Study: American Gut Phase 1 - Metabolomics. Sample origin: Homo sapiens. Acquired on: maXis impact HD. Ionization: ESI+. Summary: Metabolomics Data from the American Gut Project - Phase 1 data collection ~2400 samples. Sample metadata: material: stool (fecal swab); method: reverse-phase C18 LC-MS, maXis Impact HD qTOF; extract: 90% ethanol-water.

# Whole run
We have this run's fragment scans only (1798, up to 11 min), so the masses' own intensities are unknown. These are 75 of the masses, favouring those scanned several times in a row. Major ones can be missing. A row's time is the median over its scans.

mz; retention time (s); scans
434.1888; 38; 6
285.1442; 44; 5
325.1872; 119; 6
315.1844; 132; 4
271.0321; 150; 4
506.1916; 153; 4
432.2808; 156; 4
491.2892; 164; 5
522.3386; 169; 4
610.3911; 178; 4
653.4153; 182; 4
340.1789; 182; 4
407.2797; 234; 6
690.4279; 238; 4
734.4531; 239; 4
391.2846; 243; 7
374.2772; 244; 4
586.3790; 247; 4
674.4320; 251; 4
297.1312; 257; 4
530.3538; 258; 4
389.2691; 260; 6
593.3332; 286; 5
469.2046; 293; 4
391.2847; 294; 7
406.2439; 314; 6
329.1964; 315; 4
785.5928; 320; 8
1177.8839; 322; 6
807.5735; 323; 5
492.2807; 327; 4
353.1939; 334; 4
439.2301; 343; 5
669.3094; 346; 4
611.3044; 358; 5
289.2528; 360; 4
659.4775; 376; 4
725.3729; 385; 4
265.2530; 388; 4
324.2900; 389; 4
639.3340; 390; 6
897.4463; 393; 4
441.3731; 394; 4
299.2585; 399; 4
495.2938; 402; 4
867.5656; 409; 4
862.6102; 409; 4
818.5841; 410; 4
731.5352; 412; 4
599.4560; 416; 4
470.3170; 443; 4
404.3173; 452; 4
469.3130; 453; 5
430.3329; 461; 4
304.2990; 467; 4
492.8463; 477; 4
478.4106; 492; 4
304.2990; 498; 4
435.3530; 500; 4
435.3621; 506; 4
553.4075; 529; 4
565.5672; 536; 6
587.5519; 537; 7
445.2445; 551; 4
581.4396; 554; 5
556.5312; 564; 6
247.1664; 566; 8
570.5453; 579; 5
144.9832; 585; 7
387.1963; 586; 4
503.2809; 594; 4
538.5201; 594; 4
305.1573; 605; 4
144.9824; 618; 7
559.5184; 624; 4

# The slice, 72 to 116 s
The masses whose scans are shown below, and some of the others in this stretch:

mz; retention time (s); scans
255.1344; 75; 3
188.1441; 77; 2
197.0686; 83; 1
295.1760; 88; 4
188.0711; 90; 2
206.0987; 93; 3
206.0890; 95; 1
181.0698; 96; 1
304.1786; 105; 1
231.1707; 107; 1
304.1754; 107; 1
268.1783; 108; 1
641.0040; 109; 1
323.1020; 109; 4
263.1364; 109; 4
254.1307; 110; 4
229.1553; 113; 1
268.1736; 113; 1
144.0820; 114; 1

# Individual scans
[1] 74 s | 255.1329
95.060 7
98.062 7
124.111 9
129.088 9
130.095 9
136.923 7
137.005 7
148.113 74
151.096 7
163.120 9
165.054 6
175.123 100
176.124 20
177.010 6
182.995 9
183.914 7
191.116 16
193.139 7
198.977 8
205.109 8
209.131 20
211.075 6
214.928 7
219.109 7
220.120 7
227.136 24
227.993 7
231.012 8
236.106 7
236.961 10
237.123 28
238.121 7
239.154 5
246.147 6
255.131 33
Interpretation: Likely pyrraline, NC(CCCCn1c(C=O)ccc1CO)C(=O)O (C12H18N2O4, [M+H]+).

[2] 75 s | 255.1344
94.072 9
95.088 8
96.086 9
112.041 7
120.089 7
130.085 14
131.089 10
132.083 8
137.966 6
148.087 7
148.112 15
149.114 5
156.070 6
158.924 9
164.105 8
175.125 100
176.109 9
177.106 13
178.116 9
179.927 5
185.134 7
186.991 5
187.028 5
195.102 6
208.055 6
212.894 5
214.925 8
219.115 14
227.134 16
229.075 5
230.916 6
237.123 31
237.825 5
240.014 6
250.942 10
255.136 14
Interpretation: Ion formula probably C12H19N2O4+.

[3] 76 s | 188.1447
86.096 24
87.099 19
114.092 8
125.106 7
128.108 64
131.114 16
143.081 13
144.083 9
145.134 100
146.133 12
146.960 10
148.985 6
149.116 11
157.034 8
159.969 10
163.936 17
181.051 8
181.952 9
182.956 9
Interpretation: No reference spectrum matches. No formula scored well. Mass differences fit C2H2O to 146.133. Fragments with one fitting formula: 86.096 C5H12N+.

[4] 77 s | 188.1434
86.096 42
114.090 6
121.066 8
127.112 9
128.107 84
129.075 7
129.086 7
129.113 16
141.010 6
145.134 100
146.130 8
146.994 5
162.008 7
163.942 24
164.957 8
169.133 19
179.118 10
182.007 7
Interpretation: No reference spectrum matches. No formula scored well.

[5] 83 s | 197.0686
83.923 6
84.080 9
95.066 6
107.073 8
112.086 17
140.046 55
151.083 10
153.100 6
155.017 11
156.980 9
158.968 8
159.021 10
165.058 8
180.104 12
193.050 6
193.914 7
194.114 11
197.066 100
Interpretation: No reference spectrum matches. No formula scored well. Fragments with one fitting formula: 84.080 C5H10N+.

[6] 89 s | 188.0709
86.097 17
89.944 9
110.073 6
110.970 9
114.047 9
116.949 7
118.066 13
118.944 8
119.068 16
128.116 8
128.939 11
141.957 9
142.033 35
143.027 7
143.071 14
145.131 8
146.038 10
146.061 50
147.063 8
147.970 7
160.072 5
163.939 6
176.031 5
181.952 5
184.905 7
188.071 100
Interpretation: Ion formula probably C11H10NO2+. A better scan would help confirm this.

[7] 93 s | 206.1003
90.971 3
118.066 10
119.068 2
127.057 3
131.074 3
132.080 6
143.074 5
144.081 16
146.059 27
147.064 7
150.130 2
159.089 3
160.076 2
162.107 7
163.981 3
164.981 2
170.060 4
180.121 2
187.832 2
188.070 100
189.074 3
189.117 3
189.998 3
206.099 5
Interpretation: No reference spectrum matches. No formula scored well. Fragments with one fitting formula: 144.081 C10H10N+, 132.080 C9H10N+.

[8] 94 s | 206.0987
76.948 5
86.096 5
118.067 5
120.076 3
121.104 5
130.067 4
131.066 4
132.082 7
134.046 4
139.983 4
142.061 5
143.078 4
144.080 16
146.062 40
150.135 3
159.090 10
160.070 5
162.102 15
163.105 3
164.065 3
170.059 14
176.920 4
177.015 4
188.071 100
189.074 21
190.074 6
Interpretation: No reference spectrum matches. No formula scored well. Fragments with one fitting formula: 144.080 C10H10N+.

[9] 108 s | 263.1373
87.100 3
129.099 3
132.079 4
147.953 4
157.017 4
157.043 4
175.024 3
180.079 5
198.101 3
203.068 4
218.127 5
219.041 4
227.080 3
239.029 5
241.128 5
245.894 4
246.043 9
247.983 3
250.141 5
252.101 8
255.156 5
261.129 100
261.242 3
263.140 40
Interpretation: Ion formula probably C12H20N2NaO3+. Another ion of the same compound would help confirm this.

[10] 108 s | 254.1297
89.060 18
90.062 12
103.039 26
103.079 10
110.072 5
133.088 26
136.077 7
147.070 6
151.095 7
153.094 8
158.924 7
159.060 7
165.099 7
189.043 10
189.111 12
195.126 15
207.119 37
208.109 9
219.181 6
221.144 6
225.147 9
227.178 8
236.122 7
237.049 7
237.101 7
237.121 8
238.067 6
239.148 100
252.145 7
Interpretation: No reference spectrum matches. No formula scored well.

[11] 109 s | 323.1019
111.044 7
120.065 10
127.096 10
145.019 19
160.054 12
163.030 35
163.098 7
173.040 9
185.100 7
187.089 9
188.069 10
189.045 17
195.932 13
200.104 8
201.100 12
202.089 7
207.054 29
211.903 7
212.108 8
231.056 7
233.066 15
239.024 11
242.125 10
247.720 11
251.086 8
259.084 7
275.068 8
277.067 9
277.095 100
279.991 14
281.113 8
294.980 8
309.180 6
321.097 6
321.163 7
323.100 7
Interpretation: Ion formula probably C18H15N2O4+. A better scan would help confirm this.

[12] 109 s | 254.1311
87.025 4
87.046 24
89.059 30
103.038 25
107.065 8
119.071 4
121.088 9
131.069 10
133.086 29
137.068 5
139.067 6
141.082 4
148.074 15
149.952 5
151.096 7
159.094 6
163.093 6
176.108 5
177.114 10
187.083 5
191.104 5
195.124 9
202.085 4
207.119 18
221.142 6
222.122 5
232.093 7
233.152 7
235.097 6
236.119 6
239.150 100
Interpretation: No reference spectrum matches. No formula scored well.

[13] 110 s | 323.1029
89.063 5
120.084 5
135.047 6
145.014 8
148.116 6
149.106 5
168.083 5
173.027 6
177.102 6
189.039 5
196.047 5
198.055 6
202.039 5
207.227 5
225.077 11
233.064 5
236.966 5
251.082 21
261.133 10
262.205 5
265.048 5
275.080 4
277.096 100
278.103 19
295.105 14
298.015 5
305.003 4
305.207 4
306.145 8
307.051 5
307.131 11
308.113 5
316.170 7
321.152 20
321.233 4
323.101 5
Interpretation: Ion formula probably C18H15N2O4+.
Peak assignments: 198.055 C12H8NO2+; 251.082 C15H11N2O2+ (C3H4O2 lost); 265.048 C16H9O4+ (C2H6N2 lost); 275.080 C17H11N2O2+ (CH4O2 lost); 277.096 C17H13N2O2+ (CH2O2 lost); 323.101 precursor

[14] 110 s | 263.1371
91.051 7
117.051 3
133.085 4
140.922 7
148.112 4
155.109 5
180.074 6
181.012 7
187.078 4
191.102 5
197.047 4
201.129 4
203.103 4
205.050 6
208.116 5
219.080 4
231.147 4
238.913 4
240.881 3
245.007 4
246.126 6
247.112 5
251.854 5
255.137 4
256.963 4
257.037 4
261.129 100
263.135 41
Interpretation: Ion formula probably C12H20N2NaO3+. Another ion of the same compound would help confirm this.

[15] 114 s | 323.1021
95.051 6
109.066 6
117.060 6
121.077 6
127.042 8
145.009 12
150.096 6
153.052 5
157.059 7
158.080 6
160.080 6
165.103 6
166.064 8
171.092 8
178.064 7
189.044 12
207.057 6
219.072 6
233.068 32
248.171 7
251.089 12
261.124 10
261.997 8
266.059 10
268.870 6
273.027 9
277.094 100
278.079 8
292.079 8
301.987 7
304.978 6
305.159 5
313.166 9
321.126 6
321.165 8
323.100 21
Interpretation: Ion formula probably C18H15N2O4+. A better scan would help confirm this.

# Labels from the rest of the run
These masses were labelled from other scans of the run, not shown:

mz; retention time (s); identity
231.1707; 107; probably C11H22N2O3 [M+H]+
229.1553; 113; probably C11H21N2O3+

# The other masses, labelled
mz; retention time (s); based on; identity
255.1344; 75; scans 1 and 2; likely pyrraline, C12H18N2O4 [M+H]+
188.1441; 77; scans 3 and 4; unlabelled
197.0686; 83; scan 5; unlabelled
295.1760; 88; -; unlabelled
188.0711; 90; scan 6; tentatively C11H10NO2+
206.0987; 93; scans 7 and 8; unlabelled
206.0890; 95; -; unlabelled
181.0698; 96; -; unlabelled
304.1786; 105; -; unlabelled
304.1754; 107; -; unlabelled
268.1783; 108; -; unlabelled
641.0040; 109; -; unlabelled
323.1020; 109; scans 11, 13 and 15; tentatively C18H15N2O4+
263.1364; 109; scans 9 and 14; tentatively C12H20N2NaO3+
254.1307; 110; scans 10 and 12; unlabelled
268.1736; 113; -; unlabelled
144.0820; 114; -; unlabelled